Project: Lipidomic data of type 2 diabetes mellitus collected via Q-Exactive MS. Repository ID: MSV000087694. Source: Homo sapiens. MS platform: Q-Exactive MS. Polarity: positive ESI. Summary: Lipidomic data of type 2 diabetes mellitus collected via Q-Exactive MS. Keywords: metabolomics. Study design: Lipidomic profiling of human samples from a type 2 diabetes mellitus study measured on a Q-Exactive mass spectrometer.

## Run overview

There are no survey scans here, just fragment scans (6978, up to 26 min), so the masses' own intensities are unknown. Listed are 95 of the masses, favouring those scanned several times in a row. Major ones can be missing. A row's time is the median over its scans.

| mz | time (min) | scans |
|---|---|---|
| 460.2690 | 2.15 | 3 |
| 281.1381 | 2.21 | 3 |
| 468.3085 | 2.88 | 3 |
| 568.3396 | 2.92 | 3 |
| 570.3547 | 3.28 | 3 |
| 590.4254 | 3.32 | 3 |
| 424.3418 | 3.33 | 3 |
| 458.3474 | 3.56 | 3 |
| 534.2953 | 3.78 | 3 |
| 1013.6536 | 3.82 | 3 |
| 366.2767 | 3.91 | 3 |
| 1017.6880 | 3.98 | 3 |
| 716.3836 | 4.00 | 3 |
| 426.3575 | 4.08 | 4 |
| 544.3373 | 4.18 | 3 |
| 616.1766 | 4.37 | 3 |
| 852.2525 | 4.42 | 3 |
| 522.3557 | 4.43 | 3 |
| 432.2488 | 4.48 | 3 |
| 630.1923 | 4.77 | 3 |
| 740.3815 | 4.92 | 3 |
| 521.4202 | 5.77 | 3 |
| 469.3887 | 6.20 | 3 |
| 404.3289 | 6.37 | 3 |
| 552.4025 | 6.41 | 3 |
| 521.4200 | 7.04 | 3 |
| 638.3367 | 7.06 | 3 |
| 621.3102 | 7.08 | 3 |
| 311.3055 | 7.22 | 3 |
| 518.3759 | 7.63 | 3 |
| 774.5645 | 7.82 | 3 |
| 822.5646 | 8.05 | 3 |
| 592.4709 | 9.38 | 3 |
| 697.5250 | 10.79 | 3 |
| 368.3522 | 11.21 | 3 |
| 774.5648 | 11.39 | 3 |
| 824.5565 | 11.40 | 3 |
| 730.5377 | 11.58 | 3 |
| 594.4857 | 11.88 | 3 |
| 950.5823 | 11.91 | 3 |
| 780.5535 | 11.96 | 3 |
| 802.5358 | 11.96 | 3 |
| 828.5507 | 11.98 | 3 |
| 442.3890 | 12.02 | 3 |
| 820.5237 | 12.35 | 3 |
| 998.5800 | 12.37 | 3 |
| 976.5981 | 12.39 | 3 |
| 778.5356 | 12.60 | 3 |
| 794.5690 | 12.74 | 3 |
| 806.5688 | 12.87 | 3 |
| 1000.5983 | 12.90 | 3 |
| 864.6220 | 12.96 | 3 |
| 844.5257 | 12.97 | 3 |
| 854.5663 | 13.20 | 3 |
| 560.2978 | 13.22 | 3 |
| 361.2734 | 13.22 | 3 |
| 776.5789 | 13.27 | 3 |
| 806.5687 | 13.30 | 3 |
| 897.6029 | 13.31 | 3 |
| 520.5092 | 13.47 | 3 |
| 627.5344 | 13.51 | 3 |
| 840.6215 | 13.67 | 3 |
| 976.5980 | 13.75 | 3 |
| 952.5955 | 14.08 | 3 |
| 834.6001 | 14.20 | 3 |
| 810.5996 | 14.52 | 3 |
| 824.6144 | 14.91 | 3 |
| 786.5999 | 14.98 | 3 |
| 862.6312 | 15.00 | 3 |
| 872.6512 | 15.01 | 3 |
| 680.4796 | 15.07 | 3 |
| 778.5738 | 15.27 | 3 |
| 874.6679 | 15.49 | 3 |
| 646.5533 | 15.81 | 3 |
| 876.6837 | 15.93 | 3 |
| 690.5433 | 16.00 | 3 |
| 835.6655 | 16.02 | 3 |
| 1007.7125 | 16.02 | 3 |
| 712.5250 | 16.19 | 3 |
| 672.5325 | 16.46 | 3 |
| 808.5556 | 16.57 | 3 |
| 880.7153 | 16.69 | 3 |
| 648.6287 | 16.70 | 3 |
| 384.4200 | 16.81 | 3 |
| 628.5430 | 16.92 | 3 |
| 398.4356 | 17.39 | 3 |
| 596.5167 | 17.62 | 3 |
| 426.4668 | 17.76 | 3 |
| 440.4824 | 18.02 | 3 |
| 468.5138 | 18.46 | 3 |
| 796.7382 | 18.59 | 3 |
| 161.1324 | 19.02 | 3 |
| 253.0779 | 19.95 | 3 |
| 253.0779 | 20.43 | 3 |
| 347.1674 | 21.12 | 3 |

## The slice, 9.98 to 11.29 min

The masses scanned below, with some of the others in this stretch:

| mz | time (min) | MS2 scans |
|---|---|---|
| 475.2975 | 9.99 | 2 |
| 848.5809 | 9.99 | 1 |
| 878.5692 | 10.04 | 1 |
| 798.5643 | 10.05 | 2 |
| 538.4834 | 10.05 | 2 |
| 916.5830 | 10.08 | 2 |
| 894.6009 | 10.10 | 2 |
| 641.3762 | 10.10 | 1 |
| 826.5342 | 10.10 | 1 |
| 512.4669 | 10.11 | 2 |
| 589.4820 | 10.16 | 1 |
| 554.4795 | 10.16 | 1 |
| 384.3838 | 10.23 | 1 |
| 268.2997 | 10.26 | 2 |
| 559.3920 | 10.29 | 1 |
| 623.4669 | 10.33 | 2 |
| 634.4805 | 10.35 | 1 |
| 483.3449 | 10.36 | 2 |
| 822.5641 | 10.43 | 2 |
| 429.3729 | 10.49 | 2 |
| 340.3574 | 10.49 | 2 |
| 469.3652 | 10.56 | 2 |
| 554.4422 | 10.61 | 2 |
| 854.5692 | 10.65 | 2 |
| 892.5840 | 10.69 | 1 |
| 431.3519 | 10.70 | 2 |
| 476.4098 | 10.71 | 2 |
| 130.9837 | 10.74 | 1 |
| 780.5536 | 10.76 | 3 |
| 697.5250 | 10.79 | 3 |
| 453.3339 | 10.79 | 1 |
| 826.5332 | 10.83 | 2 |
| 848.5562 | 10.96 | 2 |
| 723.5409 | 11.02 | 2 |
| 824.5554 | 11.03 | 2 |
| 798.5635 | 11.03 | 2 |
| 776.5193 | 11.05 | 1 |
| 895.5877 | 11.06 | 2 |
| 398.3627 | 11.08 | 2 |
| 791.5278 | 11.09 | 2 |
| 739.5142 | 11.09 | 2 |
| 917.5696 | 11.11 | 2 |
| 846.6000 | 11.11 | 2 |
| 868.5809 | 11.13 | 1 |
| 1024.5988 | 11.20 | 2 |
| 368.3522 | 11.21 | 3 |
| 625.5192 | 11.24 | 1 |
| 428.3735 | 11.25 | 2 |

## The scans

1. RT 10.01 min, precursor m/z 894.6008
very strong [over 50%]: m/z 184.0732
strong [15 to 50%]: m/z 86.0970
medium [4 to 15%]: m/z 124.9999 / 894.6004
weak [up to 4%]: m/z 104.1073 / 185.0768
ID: The ion is best explained as C53H85NO8P+.
Peak assignments: m/z 86.0970 C5H12N+; m/z 124.9999 C2H6O4P+; m/z 184.0732 C5H15NO4P+; m/z 894.6004 precursor

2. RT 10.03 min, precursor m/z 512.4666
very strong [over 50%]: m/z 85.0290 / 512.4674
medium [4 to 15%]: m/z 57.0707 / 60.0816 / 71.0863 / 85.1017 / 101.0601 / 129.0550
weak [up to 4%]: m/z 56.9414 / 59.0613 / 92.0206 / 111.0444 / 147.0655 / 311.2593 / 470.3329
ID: CAR 24:0, C31H61NO4, [M+H]+; acylcarnitine by its class-specific fragments. Branching and the place of the chain on the backbone are not determined.
Peak assignments: m/z 57.0707 C4H9+; m/z 60.0816 C3H10N+; m/z 71.0863 C5H11+; m/z 85.0290 C4H5O2+; m/z 85.1017 C6H13+; m/z 101.0601 C5H9O2+; m/z 129.0550 C6H9O3+; m/z 512.4674 precursor

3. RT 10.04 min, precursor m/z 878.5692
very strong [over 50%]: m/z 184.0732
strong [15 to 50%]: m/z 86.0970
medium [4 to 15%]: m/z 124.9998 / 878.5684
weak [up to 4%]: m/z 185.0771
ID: Level 3: PC 44:12 | C52H80NO8P | [M+H]+.
Peak assignments: m/z 86.0970 C5H12N+; m/z 124.9998 C2H6O4P+; m/z 184.0732 C5H15NO4P+; m/z 878.5684 precursor

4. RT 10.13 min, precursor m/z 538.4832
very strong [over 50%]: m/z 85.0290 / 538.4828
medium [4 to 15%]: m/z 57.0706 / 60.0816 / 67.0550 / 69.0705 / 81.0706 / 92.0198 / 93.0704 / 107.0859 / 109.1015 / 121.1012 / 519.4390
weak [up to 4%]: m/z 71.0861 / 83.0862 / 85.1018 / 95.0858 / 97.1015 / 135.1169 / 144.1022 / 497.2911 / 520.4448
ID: The ion is C33H64NO4+. Class: Fatty Acyls.
Peak assignments: m/z 57.0706 C4H9+; m/z 60.0816 C3H10N+; m/z 67.0550 C5H7+; m/z 69.0705 C5H9+; m/z 81.0706 C6H9+; m/z 85.0290 C4H5O2+; m/z 93.0704 C7H9+; m/z 107.0859 C8H11+; m/z 109.1015 C8H13+; m/z 121.1012 C9H13+; m/z 538.4828 precursor

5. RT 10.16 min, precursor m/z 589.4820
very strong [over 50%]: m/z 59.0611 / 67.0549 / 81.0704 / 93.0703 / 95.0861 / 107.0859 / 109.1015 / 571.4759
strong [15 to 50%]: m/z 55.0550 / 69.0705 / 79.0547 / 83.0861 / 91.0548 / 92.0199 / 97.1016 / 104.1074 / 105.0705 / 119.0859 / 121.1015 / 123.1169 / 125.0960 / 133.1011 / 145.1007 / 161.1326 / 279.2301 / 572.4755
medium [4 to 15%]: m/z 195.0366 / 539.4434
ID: Ion formula probably C37H65O5+.
Peak assignments: m/z 55.0550 C4H7+; m/z 67.0549 C5H7+; m/z 69.0705 C5H9+; m/z 79.0547 C6H7+; m/z 81.0704 C6H9+; m/z 83.0861 C6H11+; m/z 91.0548 C7H7+; m/z 93.0703 C7H9+; m/z 95.0861 C7H11+; m/z 97.1016 C7H13+; m/z 105.0705 C8H9+; m/z 107.0859 C8H11+; m/z 109.1015 C8H13+; m/z 119.0859 C9H11+; m/z 121.1015 C9H13+; m/z 123.1169 C9H15+; m/z 125.0960 C8H13O+; m/z 133.1011 C10H13+; m/z 145.1007 C11H13+; m/z 161.1326 C12H17+

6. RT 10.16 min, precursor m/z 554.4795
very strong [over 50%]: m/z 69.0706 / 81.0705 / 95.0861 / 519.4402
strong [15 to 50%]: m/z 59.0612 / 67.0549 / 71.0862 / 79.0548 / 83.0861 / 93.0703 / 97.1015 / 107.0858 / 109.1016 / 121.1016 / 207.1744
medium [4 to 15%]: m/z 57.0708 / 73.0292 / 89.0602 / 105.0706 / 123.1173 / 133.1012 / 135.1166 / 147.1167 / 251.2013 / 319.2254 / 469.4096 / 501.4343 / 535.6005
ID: Ion formula probably C33H64NO5+. A better scan would help confirm this.
Peak assignments: m/z 57.0708 C4H9+; m/z 67.0549 C5H7+; m/z 69.0706 C5H9+; m/z 71.0862 C5H11+; m/z 73.0292 C3H5O2+; m/z 79.0548 C6H7+; m/z 81.0705 C6H9+; m/z 83.0861 C6H11+; m/z 93.0703 C7H9+; m/z 95.0861 C7H11+; m/z 97.1015 C7H13+; m/z 105.0706 C8H9+; m/z 107.0858 C8H11+; m/z 109.1016 C8H13+; m/z 121.1016 C9H13+; m/z 123.1173 C9H15+; m/z 133.1012 C10H13+; m/z 135.1166 C10H15+; m/z 147.1167 C11H15+; m/z 207.1744 C14H23O+; m/z 251.2013 C16H27O2+

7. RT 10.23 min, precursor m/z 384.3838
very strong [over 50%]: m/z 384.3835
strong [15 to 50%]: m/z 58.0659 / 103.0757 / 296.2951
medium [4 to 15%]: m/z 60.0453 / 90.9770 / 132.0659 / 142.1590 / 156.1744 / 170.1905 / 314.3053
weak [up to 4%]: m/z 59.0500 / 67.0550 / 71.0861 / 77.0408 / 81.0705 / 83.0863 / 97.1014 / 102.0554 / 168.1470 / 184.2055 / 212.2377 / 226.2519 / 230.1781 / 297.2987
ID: The ion is C24H50NO2+.
Peak assignments: m/z 58.0659 C3H8N+; m/z 59.0500 C3H7O+; m/z 60.0453 C2H6NO+; m/z 67.0550 C5H7+; m/z 71.0861 C5H11+; m/z 81.0705 C6H9+; m/z 83.0863 C6H11+; m/z 97.1014 C7H13+; m/z 102.0554 C4H8NO2+; m/z 103.0757 C5H11O2+; m/z 142.1590 C9H20N+; m/z 156.1744 C10H22N+; m/z 170.1905 C11H24N+; m/z 212.2377 C14H30N+; m/z 296.2951 C19H38NO+ (loss of C5H12O); m/z 314.3053 C19H40NO2+ (loss of C5H10); m/z 384.3835 precursor

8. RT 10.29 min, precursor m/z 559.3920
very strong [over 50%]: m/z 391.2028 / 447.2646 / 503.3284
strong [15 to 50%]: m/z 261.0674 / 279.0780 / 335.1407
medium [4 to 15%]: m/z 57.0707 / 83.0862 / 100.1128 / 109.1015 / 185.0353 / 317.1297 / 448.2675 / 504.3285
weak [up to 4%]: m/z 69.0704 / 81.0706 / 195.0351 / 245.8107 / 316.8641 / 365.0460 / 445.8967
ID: Fragments with one fitting formula: 109.1015 C8H13+, 100.1128 C6H14N+.

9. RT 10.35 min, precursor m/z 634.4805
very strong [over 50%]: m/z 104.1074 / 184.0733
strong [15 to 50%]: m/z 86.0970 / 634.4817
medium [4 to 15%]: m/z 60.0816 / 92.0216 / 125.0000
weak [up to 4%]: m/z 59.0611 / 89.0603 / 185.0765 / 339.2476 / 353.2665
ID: C34H69NO7P+; most likely C34H68NO7P as [M+H]+. No structure assigned. Class: Glycerophospholipids.
Peak assignments: m/z 60.0816 C3H10N+; m/z 86.0970 C5H12N+; m/z 104.1074 C5H14NO+; m/z 125.0000 C2H6O4P+; m/z 184.0733 C5H15NO4P+; m/z 634.4817 precursor

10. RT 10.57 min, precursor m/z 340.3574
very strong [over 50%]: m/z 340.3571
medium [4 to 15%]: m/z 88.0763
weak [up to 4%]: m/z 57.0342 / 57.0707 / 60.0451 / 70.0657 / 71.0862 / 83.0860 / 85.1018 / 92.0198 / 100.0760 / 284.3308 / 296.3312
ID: C22H46NO+; most likely C22H45NO as [M+H]+. No structure assigned.
Peak assignments: m/z 57.0342 C3H5O+; m/z 57.0707 C4H9+; m/z 60.0451 C2H6NO+; m/z 70.0657 C4H8N+; m/z 71.0862 C5H11+; m/z 83.0860 C6H11+; m/z 85.1018 C6H13+; m/z 88.0763 C4H10NO+; m/z 296.3312 C20H42N+ (loss of C2H4O); m/z 340.3571 precursor

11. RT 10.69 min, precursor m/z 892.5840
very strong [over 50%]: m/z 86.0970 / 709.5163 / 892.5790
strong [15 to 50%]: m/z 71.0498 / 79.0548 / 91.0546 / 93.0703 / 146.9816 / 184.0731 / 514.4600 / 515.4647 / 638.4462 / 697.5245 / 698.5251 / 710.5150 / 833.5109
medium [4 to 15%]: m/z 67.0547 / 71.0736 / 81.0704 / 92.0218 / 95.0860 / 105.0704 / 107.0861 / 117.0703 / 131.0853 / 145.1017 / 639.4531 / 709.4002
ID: Fragments with one fitting formula: 117.0703 C9H9+, 105.0704 C8H9+, 93.0703 C7H9+, 91.0546 C7H7+, 86.0970 C5H12N+, 81.0704 C6H9+, 79.0548 C6H7+, 71.0498 C4H7O+, 67.0547 C5H7+. Often a marker: 91.0546 (benzyl or tropylium); isomers are possible.

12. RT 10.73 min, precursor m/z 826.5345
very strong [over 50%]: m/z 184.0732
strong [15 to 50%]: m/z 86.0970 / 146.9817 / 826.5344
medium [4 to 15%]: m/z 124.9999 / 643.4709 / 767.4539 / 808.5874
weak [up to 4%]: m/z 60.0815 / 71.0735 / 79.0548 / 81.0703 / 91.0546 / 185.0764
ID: The ion is C46H78NNaO8P+. Class: Glycerophospholipids. Another ion of the same compound would help confirm this.
Peak assignments: m/z 86.0970 C5H12N+; m/z 146.9817 C2H5NaO4P+; m/z 826.5344 precursor

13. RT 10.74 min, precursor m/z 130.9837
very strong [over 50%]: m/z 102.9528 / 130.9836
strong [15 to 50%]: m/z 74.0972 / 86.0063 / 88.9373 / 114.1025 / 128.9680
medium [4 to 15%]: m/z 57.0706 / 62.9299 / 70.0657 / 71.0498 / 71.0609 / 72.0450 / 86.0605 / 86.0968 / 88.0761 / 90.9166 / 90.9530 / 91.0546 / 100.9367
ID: Losses from the precursor: C2H4 to 102.9528, C3H6 to 88.9373.

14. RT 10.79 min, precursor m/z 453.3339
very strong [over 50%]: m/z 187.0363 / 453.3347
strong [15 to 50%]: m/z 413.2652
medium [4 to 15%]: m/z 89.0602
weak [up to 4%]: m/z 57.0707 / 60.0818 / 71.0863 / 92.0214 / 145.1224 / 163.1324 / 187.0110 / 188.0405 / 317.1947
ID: The ion is C28H46NaO3+. Another ion of the same compound would help confirm this.
Peak assignments: m/z 187.0363 C9H8NaO3+; m/z 453.3347 precursor

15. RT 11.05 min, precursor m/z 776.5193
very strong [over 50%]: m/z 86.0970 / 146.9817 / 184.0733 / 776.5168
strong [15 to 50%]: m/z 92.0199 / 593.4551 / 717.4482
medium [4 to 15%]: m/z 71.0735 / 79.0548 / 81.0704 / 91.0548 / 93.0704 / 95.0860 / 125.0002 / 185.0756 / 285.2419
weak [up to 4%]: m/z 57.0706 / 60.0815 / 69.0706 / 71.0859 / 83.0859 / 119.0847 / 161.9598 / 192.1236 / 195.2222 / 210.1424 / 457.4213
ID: Losses from the precursor: C3H9N to 717.4482. Fragments with one fitting formula: 95.0860 C7H11+, 86.0970 C5H12N+, 81.0704 C6H9+.

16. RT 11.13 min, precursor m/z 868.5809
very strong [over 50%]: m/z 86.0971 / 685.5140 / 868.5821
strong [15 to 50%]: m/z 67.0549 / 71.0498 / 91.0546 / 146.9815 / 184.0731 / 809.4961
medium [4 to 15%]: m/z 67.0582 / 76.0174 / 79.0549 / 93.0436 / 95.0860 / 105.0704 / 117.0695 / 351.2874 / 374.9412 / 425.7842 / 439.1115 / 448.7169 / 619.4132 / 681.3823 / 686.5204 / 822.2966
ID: Ion formula probably C49H84NNaO8P+.
Peak assignments: m/z 67.0549 C5H7+; m/z 71.0498 C4H7O+; m/z 79.0549 C6H7+; m/z 86.0971 C5H12N+; m/z 91.0546 C7H7+; m/z 95.0860 C7H11+; m/z 105.0704 C8H9+; m/z 117.0695 C9H9+; m/z 146.9815 C2H5NaO4P+; m/z 351.2874 C20H40NaO3+; m/z 868.5821 precursor

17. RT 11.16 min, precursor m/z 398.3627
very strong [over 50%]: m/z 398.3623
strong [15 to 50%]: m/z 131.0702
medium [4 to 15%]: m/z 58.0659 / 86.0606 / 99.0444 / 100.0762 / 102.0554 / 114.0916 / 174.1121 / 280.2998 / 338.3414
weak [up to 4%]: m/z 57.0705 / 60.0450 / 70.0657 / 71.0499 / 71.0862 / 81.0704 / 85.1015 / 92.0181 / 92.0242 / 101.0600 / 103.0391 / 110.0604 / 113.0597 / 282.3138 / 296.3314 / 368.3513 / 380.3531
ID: Ion C24H48NO3+; neutral C24H47NO3, RDBE 2; structure open.
Peak assignments: m/z 57.0705 C4H9+; m/z 58.0659 C3H8N+; m/z 60.0450 C2H6NO+; m/z 70.0657 C4H8N+; m/z 71.0499 C4H7O+; m/z 81.0704 C6H9+; m/z 86.0606 C4H8NO+; m/z 99.0444 C5H7O2+; m/z 100.0762 C5H10NO+; m/z 102.0554 C4H8NO2+; m/z 103.0391 C4H7O3+; m/z 110.0604 C6H8NO+; m/z 113.0597 C6H9O2+; m/z 114.0916 C6H12NO+; m/z 131.0702 C6H11O3+; m/z 174.1121 C8H16NO3+; m/z 280.2998 C19H38N+; m/z 296.3314 C20H42N+; m/z 398.3623 precursor

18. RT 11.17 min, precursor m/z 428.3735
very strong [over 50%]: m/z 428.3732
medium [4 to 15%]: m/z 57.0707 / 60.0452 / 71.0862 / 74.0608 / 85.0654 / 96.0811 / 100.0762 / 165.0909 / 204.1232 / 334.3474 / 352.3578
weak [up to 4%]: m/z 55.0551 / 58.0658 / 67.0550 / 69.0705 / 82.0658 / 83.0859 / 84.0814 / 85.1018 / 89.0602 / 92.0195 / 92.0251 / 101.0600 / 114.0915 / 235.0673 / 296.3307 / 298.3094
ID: The ion is C25H50NO4+.
Peak assignments: m/z 55.0551 C4H7+; m/z 57.0707 C4H9+; m/z 58.0658 C3H8N+; m/z 60.0452 C2H6NO+; m/z 67.0550 C5H7+; m/z 69.0705 C5H9+; m/z 71.0862 C5H11+; m/z 74.0608 C3H8NO+; m/z 82.0658 C5H8N+; m/z 83.0859 C6H11+; m/z 84.0814 C5H10N+; m/z 85.0654 C5H9O+; m/z 85.1018 C6H13+; m/z 92.0251 C6H4O+•; m/z 96.0811 C6H10N+; m/z 100.0762 C5H10NO+; m/z 101.0600 C5H9O2+; m/z 114.0915 C6H12NO+; m/z 165.0909 C10H13O2+; m/z 204.1232 C9H18NO4+; m/z 334.3474 C23H44N+ (loss of C2H6O4); m/z 352.3578 C23H46NO+ (loss of C2H4O3); m/z 428.3732 precursor

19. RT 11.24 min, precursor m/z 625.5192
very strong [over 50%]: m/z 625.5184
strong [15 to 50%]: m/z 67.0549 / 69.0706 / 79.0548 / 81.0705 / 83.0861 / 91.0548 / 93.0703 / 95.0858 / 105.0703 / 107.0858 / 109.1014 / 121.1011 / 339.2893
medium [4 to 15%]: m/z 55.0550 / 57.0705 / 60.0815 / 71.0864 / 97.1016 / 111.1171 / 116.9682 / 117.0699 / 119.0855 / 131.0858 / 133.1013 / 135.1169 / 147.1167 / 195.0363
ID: C41H69O4+; most likely C41H70O5 as [M+H-H2O]+. No structure assigned. Class: Glycerolipids.
Peak assignments: m/z 55.0550 C4H7+; m/z 57.0705 C4H9+; m/z 67.0549 C5H7+; m/z 69.0706 C5H9+; m/z 71.0864 C5H11+; m/z 79.0548 C6H7+; m/z 81.0705 C6H9+; m/z 83.0861 C6H11+; m/z 91.0548 C7H7+; m/z 93.0703 C7H9+; m/z 95.0858 C7H11+; m/z 97.1016 C7H13+; m/z 105.0703 C8H9+; m/z 107.0858 C8H11+; m/z 109.1014 C8H13+; m/z 111.1171 C8H15+; m/z 117.0699 C9H9+; m/z 119.0855 C9H11+; m/z 121.1011 C9H13+; m/z 131.0858 C10H11+; m/z 133.1013 C10H13+; m/z 135.1169 C10H15+; m/z 147.1167 C11H15+; m/z 339.2893 C21H39O3+; m/z 625.5184 precursor

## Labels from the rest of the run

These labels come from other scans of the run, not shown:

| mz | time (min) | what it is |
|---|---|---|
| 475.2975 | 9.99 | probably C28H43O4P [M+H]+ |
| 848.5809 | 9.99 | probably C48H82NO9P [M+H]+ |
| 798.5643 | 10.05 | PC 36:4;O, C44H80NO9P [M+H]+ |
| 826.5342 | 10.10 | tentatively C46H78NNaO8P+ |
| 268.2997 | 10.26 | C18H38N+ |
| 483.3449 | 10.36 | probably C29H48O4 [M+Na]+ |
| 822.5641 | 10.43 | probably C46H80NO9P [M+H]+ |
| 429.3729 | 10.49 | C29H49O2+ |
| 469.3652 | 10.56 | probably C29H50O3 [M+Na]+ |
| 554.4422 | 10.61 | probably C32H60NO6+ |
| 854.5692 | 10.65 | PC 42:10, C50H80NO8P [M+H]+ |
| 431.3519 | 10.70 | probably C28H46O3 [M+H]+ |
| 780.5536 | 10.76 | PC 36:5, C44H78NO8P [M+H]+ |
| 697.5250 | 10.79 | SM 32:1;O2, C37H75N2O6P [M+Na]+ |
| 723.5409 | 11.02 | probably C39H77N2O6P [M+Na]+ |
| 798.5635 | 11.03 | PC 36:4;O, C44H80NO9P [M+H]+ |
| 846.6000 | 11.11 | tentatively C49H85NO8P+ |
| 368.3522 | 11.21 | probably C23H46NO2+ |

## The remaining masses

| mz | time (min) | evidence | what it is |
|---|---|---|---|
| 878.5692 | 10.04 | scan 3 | PC 44:12, C52H80NO8P [M+H]+ |
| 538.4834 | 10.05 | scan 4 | C33H64NO4+ |
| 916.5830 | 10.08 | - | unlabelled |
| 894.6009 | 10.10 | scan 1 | C53H85NO8P+ |
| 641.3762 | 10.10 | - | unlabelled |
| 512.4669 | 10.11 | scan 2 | CAR 24:0, C31H61NO4 [M+H]+ |
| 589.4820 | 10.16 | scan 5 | tentatively C37H65O5+ |
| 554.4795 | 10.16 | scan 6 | tentatively C33H64NO5+ |
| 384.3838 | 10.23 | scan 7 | C24H50NO2+ |
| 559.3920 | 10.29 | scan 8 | unlabelled |
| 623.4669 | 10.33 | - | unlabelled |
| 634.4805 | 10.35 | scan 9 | probably C34H68NO7P [M+H]+ |
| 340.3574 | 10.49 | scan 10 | probably C22H45NO [M+H]+ |
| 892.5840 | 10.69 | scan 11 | unlabelled |
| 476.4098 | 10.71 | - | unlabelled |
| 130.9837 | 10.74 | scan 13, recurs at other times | unlabelled (perhaps background, or a peak's tail) |
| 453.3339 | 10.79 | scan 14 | probably C28H46NaO3+ |
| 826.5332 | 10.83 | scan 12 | probably C46H78NNaO8P+ |
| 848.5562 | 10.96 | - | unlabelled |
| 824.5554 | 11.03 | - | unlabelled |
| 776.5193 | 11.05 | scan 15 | unlabelled |
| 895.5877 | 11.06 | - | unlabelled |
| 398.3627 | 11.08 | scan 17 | C24H48NO3+ |
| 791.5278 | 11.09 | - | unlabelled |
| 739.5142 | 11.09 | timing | probably [M+K]+ of the molecule that gives 723.5409 (C39H77N2O6P) |
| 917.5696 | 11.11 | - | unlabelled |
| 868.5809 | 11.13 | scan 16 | tentatively C49H84NNaO8P+ |
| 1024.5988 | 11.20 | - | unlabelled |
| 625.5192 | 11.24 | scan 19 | probably C41H70O5 [M+H-H2O]+ |
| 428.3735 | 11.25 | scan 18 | C25H50NO4+ |

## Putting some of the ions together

- At 11.02 min, 2 masses probably come from one molecule, C39H77N2O6P: 723.5409 [M+Na]+ and 739.5142 [M+K]+.